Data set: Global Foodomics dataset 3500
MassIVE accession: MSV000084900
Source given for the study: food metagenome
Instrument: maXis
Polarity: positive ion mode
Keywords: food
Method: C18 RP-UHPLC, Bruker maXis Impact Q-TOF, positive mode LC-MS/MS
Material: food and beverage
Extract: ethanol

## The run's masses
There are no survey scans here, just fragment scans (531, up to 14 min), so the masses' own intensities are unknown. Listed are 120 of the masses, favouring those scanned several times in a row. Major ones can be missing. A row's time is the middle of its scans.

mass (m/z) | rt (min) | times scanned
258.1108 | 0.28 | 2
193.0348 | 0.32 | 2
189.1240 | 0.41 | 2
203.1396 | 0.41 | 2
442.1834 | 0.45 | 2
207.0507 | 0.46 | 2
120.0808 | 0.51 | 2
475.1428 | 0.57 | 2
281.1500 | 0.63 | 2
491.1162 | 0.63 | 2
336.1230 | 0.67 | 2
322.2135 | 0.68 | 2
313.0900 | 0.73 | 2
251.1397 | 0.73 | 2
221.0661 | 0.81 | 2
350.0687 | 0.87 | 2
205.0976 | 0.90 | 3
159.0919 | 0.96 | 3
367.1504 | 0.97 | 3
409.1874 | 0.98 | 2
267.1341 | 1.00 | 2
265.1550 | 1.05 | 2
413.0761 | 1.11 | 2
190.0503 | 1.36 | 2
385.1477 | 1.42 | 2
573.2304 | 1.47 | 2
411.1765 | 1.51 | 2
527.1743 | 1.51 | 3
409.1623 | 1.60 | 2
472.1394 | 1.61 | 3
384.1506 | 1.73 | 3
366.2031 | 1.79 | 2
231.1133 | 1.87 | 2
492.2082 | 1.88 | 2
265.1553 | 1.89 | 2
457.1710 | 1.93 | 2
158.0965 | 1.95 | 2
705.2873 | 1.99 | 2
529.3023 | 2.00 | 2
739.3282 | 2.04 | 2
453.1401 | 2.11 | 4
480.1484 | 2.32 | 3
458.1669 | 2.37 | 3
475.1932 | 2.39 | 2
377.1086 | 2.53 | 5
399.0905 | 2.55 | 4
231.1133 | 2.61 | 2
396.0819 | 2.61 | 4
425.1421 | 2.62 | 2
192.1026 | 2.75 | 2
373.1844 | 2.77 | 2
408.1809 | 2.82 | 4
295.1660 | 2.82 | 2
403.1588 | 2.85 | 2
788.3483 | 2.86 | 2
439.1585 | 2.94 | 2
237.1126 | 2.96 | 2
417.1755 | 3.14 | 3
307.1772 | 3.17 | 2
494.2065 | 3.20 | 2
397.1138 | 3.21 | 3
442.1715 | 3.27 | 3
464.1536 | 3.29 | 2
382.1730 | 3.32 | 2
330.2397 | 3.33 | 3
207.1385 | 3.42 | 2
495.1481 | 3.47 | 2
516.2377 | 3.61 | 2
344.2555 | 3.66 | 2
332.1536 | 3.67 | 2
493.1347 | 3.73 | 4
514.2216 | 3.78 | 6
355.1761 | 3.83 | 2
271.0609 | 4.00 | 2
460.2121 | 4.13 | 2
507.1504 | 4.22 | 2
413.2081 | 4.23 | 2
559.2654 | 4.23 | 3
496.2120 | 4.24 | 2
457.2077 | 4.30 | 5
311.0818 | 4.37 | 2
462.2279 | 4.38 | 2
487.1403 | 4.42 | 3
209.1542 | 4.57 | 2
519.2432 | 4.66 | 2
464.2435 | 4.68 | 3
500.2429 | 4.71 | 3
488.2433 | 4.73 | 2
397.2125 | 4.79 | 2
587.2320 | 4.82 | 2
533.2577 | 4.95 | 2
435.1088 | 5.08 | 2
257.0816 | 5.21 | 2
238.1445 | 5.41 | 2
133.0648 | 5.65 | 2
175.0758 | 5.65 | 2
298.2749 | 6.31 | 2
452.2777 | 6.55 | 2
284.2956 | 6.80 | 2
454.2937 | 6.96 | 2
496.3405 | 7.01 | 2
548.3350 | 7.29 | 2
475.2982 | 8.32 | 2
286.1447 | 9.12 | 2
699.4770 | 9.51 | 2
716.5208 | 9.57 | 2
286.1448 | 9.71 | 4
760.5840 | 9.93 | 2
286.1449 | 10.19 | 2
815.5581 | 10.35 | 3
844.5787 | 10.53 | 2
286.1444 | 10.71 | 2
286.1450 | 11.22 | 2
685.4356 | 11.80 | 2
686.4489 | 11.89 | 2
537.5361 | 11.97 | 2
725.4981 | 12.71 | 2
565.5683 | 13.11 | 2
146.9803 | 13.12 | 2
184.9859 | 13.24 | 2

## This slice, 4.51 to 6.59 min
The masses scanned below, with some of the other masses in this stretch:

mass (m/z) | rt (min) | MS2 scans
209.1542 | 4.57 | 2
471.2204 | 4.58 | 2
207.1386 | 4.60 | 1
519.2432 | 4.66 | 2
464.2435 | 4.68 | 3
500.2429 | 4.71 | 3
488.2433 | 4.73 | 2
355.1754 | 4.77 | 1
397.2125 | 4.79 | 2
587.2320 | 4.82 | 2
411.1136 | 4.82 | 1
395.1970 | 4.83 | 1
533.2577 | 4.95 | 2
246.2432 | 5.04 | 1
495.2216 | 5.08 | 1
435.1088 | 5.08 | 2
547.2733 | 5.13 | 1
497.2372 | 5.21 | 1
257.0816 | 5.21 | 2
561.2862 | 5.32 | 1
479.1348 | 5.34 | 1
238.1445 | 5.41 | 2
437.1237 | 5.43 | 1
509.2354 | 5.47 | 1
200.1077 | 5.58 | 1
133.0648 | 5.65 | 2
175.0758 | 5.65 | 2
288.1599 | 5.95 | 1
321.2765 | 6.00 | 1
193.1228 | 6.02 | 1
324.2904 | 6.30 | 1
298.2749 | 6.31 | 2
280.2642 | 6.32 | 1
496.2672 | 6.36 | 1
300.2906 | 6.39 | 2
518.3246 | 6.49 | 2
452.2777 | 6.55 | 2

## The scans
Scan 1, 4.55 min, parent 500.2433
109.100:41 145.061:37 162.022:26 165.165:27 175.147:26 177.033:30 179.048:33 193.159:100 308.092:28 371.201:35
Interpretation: Ion formula probably C23H38N3O7S+.
Peak assignments:
371.201 C18H31N2O4S+
193.159 C13H21O+
179.048 C5H11N2O3S+
165.165 C12H21+
162.022 C5H8NO3S+
145.061 C5H9N2O3+
109.100 C8H13+

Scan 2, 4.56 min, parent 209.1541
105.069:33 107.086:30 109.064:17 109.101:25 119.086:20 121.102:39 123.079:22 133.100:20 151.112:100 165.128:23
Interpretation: Ion formula C13H21O2+; adduct and structure open.
Peak assignments:
165.128 C11H17O+ (loss of C2H4O)
151.112 C10H15O+ (loss of C3H6O)
121.102 C9H13+ (loss of C4H8O2)
119.086 C9H11+ (loss of C4H10O2)
109.101 C8H13+
109.064 C7H9O+
107.086 C8H11+
105.069 C8H9+

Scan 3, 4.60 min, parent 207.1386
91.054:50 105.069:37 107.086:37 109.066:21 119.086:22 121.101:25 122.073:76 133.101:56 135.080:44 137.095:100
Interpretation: Ion C13H19O2+, likely [M+H]+ of C13H18O2; structure open.
Peak assignments:
135.080 C9H11O+ (loss of C4H8O)
133.101 C10H13+ (loss of C3H6O2)
122.073 C8H10O+•
121.101 C9H13+ (loss of C4H6O2)
119.086 C9H11+ (loss of C4H8O2)
109.066 C7H9O+ (loss of C6H10O)
107.086 C8H11+
91.054 C7H7+

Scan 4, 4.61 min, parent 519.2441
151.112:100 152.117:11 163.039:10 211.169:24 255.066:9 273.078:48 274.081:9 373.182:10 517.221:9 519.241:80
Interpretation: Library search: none. Formula: undetermined. Fragments with one fitting formula: 151.112 C10H15O+.

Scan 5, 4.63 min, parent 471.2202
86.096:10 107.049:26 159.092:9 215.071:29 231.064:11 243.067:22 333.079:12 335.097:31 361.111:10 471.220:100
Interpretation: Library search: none. Formula: undetermined. Fragments with one fitting formula: 159.092 C10H11N2+. Possible markers: 159.092 (tryptophan immonium).

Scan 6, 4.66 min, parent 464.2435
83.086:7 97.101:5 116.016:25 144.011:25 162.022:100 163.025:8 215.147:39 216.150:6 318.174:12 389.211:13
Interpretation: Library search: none. Ranked ion formulas (unconfirmed): C20H38N3O7S+ 0.09. Mass differences fit C2H5NO2 to 389.211. Fragments with one fitting formula: 97.101 C7H13+, 83.086 C6H11+.

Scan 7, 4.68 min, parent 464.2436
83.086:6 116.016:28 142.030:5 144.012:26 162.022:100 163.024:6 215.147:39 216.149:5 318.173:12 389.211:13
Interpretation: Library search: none. Formula: undetermined. Mass differences fit C2H5NO2 to 389.211. Fragments with one fitting formula: 83.086 C6H11+.

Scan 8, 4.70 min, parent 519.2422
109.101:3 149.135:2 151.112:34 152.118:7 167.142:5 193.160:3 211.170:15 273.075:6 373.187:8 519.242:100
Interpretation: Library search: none. Formula: undetermined. Fragments with one fitting formula: 151.112 C10H15O+, 109.101 C8H13+.

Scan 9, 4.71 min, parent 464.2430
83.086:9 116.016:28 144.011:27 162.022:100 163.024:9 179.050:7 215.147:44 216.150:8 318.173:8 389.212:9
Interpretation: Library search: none. Ranked ion formulas (unconfirmed): C20H38N3O7S+ 0.08. Fragments with one fitting formula: 83.086 C6H11+.

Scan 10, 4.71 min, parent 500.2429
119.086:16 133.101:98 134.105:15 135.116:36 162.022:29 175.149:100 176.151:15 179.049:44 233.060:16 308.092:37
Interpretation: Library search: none. Formula: undetermined. Fragments with one fitting formula: 135.116 C10H15+, 133.101 C10H13+, 119.086 C9H11+.

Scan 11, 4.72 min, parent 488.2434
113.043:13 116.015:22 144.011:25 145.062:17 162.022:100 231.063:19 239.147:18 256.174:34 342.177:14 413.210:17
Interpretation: Ion formula probably C22H38N3O7S+.
Peak assignments:
413.210 C20H33N2O5S+ (loss of C2H5NO2)
239.147 C14H23OS+
231.063 C11H9N3O3+•
162.022 C5H8NO3S+
144.011 C5H6NO2S+
113.043 C6H9S+

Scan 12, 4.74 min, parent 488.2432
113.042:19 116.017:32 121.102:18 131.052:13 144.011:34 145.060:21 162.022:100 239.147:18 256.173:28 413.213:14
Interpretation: Ion formula probably C22H38N3O7S+.
Peak assignments:
256.173 C14H26NOS+
239.147 C14H23OS+
162.022 C5H8NO3S+
145.060 C5H9N2O3+
144.011 C5H6NO2S+
131.052 C6H11OS+
121.102 C9H13+
116.017 C4H6NOS+
113.042 C6H9S+

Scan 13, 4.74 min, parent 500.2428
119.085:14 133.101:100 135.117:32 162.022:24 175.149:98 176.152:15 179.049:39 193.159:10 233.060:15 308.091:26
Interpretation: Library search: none. Ranked ion formulas (unconfirmed): C23H38N3O7S+ 0.19. Fragments with one fitting formula: 135.117 C10H15+, 133.101 C10H13+, 119.085 C9H11+.

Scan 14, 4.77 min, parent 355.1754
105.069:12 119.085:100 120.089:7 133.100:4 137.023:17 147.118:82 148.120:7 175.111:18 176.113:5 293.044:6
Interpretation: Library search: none. Ranked ion formulas (unconfirmed): C18H27O7+ 0.72. The first would be C18H26O7 as [M+H]+. Under C18H27O7+: peaks explained: 175.111 C12H15O+, 147.118 C11H15+, 137.023 C7H5O3+, 119.085 C9H11+, 105.069 C8H9+. Mass differences fit C6H12O6 to 175.111.

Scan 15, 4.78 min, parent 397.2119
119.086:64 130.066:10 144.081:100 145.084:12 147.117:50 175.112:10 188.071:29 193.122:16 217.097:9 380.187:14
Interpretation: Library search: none. Ranked ion formulas (unconfirmed): C23H29N2O4+ 0.65. The first would be C23H28N2O4 as [M+H]+. Under C23H29N2O4+: assigned product ions: 380.187 C23H26NO4+, 217.097 C12H13N2O2+, 193.122 C12H17O2+, 188.071 C11H10NO2+, 175.112 C12H15O+, 147.117 C11H15+, 144.081 C10H10N+, 130.066 C9H8N+, 119.086 C9H11+.

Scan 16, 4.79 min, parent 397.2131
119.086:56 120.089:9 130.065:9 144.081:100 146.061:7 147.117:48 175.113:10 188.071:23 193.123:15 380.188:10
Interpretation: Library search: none. Formula: undetermined. Fragments with one fitting formula: 147.117 C11H15+, 144.081 C10H10N+, 130.065 C9H8N+, 119.086 C9H11+.

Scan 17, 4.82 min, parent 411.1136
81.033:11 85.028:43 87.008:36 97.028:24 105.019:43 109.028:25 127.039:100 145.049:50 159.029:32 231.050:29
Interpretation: Ion formula probably C15H23O13+.
Peak assignments:
231.050 C9H11O7+
159.029 C6H7O5+
145.049 C6H9O4+
127.039 C6H7O3+
109.028 C6H5O2+
105.019 C3H5O4+
97.028 C5H5O2+
87.008 C3H3O3+
85.028 C4H5O2+
81.033 C5H5O+
Possible structures for C15H24O14 [M+H-H2O]+ (probability):
O=C(O)CC(=O)OCC1OC(OC2C(CO)OC(O)C(O)C2O)C(O)C(O)C1O (in silico), p=0.11
O=C(O)CC(=O)OCC1OC(OCC2OC(O)C(O)C(O)C2O)C(O)C(O)C1O (in silico), p=0.06
something else, p=0.83

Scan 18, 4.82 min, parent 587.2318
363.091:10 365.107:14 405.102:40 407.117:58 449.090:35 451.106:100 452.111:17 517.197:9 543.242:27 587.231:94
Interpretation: Ion C25H40NaO14+, likely [M+Na]+ of C25H40O14; structure open.
Peak assignments:
587.231 precursor
543.242 C24H40NaO12+ (loss of CO2)
451.106 C15H24NaO14+
449.090 C15H22NaO14+

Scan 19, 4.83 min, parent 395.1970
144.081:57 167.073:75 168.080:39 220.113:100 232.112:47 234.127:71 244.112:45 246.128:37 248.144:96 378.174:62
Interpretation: Ion C23H27N2O4+, likely [M+H]+ of C23H26N2O4; structure open.
Peak assignments:
248.144 C18H18N+
246.128 C18H16N+
244.112 C18H14N+
232.112 C17H14N+
220.113 C16H14N+
167.073 C12H9N+•
144.081 C10H10N+

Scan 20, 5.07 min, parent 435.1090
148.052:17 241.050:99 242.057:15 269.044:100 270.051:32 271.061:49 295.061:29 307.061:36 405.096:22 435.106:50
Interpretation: Ion C24H19O8+, likely [M+H]+ of C24H18O8; structure open.
Peak assignments:
435.106 precursor
405.096 C23H17O7+ (loss of CH2O)
307.061 C18H11O5+
295.061 C17H11O5+
271.061 C15H11O5+
269.044 C15H9O5+
242.057 C14H10O4+•
241.050 C14H9O4+
148.052 C9H8O2+•

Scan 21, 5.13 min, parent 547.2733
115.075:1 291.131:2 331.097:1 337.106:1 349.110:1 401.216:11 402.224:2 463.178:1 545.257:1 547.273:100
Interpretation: Ion formula probably C24H44NaO12+.
Peak assignments:
547.273 precursor
463.178 C18H32NaO12+ (loss of C6H12)
401.216 C18H34NaO8+
349.110 C12H22NaO10+
115.075 C6H11O2+

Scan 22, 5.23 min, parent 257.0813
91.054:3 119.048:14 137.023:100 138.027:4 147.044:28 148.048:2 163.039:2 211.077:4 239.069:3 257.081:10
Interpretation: [M+H]+ of C15H12O4; probably isoliquiritigenin, O=C(C=Cc1ccc(O)cc1)c1ccc(O)cc1O or a near isomer.
Peak assignments:
257.081 precursor
147.044 C9H7O2+
137.023 C7H5O3+
119.048 C8H7O+
Possible structures for C15H12O4 [M+H]+ (probability):
isoliquiritigenin, O=C(C=Cc1ccc(O)cc1)c1ccc(O)cc1O, p=0.21
Liquiritigenin, O=C1CC(c2ccc(O)cc2)Oc2cc(O)ccc21, p=0.12
something else, p=0.67

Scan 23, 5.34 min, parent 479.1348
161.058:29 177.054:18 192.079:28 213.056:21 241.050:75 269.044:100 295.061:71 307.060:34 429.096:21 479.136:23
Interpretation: Ion C26H23O9+, likely [M+H]+ of C26H22O9; structure open.
Peak assignments:
479.136 precursor
429.096 C25H17O7+
307.060 C18H11O5+
295.061 C17H11O5+
269.044 C15H9O5+
241.050 C14H9O4+
192.079 C11H12O3+•
177.054 C10H9O3+
Possible structures for C26H22O9 [M+H]+ (probability):
COc1cc(C2Oc3ccc(C=C4Oc5cc(O)ccc5C4=O)cc3OC2CO)cc(OC)c1O, p=0.13
something else, p=0.87

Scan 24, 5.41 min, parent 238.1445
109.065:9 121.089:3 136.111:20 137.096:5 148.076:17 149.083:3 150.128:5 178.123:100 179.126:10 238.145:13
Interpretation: Ion C13H20NO3+, likely [M+H]+ of C13H19NO3; structure open.
Peak assignments:
238.145 precursor
178.123 C11H16NO+ (loss of C2H4O2)
150.128 C10H16N+ (loss of C3H4O3)
148.076 C9H10NO+ (loss of C4H10O2)
137.096 C9H13O+
136.111 C9H14N+
109.065 C7H9O+

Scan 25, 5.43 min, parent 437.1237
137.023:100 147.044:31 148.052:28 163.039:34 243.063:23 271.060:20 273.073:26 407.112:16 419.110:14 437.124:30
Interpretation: Ion formula probably C24H21O8+.
Peak assignments:
437.124 precursor
407.112 C23H19O7+ (loss of CH2O)
271.060 C15H11O5+
163.039 C9H7O3+
148.052 C9H8O2+•
147.044 C9H7O2+
137.023 C7H5O3+

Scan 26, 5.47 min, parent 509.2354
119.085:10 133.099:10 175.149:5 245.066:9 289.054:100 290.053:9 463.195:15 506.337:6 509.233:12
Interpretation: Ion C24H38NaO10+, likely [M+Na]+ of C24H38O10; structure open. A better scan would help confirm this.
Peak assignments:
509.233 precursor
463.195 C22H32NaO9+ (loss of C2H6O)
289.054 C9H14NaO9+
245.066 C10H13O7+
175.149 C13H19+

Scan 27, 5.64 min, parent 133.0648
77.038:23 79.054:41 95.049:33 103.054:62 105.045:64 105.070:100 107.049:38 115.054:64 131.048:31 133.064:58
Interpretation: Ion formula C9H9O+; adduct and structure open.
Peak assignments:
133.064 precursor
115.054 C9H7+ (loss of H2O)
107.049 C7H7O+ (loss of C2H2)
105.070 C8H9+ (loss of CO)
103.054 C8H7+ (loss of CH2O)
95.049 C6H7O+ (loss of C3H2)
79.054 C6H7+ (loss of C3H2O)
77.038 C6H5+ (loss of C3H4O)
Possible structures for C9H8O [M+H]+ (probability):
2H-1-Benzopyran, C1=Cc2ccccc2OC1, p=0.17
4-prop-2-ynylphenol, C#CCc1ccc(O)cc1, p=0.08
something else, p=0.75

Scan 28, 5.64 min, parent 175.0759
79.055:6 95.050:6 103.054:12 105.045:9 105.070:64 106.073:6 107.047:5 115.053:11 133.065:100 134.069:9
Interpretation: Ion formula C11H11O2+; adduct and structure open.
Peak assignments:
133.065 C9H9O+ (loss of C2H2O)
105.070 C8H9+ (loss of C3H2O2)
103.054 C8H7+ (loss of C3H4O2)
95.050 C6H7O+ (loss of C5H4O)
79.055 C6H7+ (loss of C5H4O2)
Possible structures for C11H12O3 [M+H-H2O]+ (probability):
[4-[(1S)-1-hydroxyprop-2-enyl]phenyl] acetate, C=CC(O)c1ccc(OC(C)=O)cc1, p=0.18
something else, p=0.82

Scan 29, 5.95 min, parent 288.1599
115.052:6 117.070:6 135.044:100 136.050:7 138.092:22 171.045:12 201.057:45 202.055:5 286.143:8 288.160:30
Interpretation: Ion C17H22NO3+, likely [M+H]+ of C17H21NO3; structure open.
Peak assignments:
288.160 precursor
171.045 C11H7O2+
138.092 C8H12NO+
135.044 C8H7O2+
117.070 C9H9+

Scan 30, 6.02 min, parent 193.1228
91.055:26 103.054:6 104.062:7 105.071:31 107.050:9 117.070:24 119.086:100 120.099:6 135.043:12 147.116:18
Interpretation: Ion C12H17O2+, likely [M+H]+ of C12H16O2; structure open.
Peak assignments:
119.086 C9H11+ (loss of C3H6O2)
117.070 C9H9+ (loss of C3H8O2)
107.050 C7H7O+ (loss of C5H10O)
105.071 C8H9+ (loss of C4H8O2)
103.054 C8H7+ (loss of C4H10O2)
91.055 C7H7+

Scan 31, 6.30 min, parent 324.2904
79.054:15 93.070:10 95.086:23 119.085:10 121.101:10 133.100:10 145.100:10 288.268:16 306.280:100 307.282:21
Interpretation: Ion C20H38NO2+, likely [M+H]+ of C20H37NO2; structure open.
Peak assignments:
306.280 C20H36NO+ (loss of H2O)
288.268 C20H34N+ (loss of 2 H2O)
145.100 C11H13+
133.100 C10H13+
121.101 C9H13+
119.085 C9H11+
95.086 C7H11+
93.070 C7H9+
79.054 C6H7+
Possible structures for C20H37NO2 [M+H]+ (probability):
CCCCCC(O)C=CC1C(O)CC2NC(CCCCC)CC21, p=0.20
CCCCCC(O)C=CC1CCC(O)C1CCCCCC=CN, p=0.14
CCCCCC(O)C=CC1C(O)CC2CC(CCCCN)CC21 (in silico), p=0.05
4-(2-aminoethyl)-12-cyclohexyldodec-9-enoic acid, NCCC(CCCCC=CCCC1CCCCC1)CCC(=O)O, p=0.04
something else, p=0.57

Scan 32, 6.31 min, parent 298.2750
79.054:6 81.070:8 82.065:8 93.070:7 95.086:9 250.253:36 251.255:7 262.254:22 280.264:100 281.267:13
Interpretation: Tentatively the lipid SPB 18:2;O2 (C18H35NO2, [M+H]+).
Peak assignments:
280.264 C18H34NO+ (loss of H2O)
262.254 C18H32N+ (loss of 2 H2O)
250.253 C17H32N+ (loss of CH4O2)
95.086 C7H11+
93.070 C7H9+
82.065 C5H8N+
81.070 C6H9+
79.054 C6H7+

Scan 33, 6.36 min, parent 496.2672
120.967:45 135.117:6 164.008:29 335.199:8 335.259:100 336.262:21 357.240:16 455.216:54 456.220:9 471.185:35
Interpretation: Ion formula probably C22H43NO9P+. A better scan would help confirm this.

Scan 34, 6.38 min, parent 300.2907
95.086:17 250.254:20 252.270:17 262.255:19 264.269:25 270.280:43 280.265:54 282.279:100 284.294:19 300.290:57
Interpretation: Ion C18H38NO2+, likely [M+H]+ of C18H37NO2; structure open.
Peak assignments:
300.290 precursor
282.279 C18H36NO+ (loss of H2O)
270.280 C17H36NO+ (loss of CH2O)
264.269 C18H34N+ (loss of 2 H2O)
252.270 C17H34N+ (loss of CH4O2)
250.254 C17H32N+
95.086 C7H11+

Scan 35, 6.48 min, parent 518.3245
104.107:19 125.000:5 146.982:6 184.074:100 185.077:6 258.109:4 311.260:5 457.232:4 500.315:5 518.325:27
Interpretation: Ion C26H49NO7P+, likely [M+H]+ of C26H48NO7P; structure open. Likely class: Glycerophospholipids.
Peak assignments:
518.325 precursor
500.315 C26H47NO6P+ (loss of H2O)
311.260 C19H35O3+
184.074 C5H15NO4P+
125.000 C2H6O4P+
104.107 C5H14NO+

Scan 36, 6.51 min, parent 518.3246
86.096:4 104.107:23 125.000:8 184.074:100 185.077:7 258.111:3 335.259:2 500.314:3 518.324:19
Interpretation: [M+H]+ of LPC 18:3, C26H48NO7P (rule-based lipid annotation). Double-bond position and branching are not determined.
Peak assignments:
518.324 precursor
184.074 C5H15NO4P+
125.000 C2H6O4P+
104.107 C5H14NO+

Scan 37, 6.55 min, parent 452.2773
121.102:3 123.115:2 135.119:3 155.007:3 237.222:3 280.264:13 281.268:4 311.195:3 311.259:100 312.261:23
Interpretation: Fragments are those of a lysophosphatidylethanolamine. Mass fits LPE 16:1, C21H42NO7P, as [M+H]+.
Peak assignments:
311.259 C19H35O3+
280.264 C18H34NO+

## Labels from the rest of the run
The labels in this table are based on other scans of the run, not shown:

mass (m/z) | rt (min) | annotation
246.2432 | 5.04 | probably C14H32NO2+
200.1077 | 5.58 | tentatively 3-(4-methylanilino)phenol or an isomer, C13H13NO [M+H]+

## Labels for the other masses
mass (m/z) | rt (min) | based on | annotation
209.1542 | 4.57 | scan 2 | C13H21O2+
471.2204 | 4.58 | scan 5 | not assigned
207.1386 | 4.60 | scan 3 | probably C13H18O2 [M+H]+
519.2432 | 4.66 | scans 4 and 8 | not assigned
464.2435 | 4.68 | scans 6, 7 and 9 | not assigned
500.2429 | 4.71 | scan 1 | tentatively C23H38N3O7S+
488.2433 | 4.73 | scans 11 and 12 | tentatively C22H38N3O7S+
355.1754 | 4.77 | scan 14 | not assigned
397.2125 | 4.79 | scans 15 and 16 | not assigned
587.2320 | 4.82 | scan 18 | probably C25H40O14 [M+Na]+
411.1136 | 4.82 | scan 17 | tentatively C15H23O13+
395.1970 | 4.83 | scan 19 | probably C23H26N2O4 [M+H]+
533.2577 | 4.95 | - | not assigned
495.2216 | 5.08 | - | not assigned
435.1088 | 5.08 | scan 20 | probably C24H18O8 [M+H]+
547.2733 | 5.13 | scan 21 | tentatively C24H44NaO12+
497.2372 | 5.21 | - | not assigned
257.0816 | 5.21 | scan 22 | likely isoliquiritigenin or an isomer, C15H12O4 [M+H]+
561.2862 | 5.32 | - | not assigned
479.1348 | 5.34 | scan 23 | probably C26H22O9 [M+H]+
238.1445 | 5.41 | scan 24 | probably C13H19NO3 [M+H]+
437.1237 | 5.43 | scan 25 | tentatively C24H21O8+
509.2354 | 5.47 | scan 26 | probably C24H38O10 [M+Na]+
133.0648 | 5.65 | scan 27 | C9H9O+
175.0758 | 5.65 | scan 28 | C11H11O2+
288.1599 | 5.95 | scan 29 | probably C17H21NO3 [M+H]+
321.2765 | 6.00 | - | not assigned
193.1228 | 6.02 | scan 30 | probably C12H16O2 [M+H]+
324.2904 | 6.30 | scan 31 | probably C20H37NO2 [M+H]+
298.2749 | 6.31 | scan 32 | tentatively SPB 18:2;O2, C18H35NO2 [M+H]+
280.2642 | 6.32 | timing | probably [M+H-H2O]+ of the molecule that gives 298.2749 (tentatively SPB 18:2;O2)
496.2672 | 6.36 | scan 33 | tentatively C22H43NO9P+
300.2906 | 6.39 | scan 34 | probably C18H37NO2 [M+H]+
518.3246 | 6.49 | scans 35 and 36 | LPC 18:3, C26H48NO7P [M+H]+
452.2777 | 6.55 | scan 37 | LPE 16:1, C21H42NO7P [M+H]+

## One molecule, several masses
- At 6.31 min, 2 masses probably come from one molecule, tentatively SPB 18:2;O2 (C18H35NO2): 298.2749 [M+H]+ and 280.2642 [M+H-H2O]+.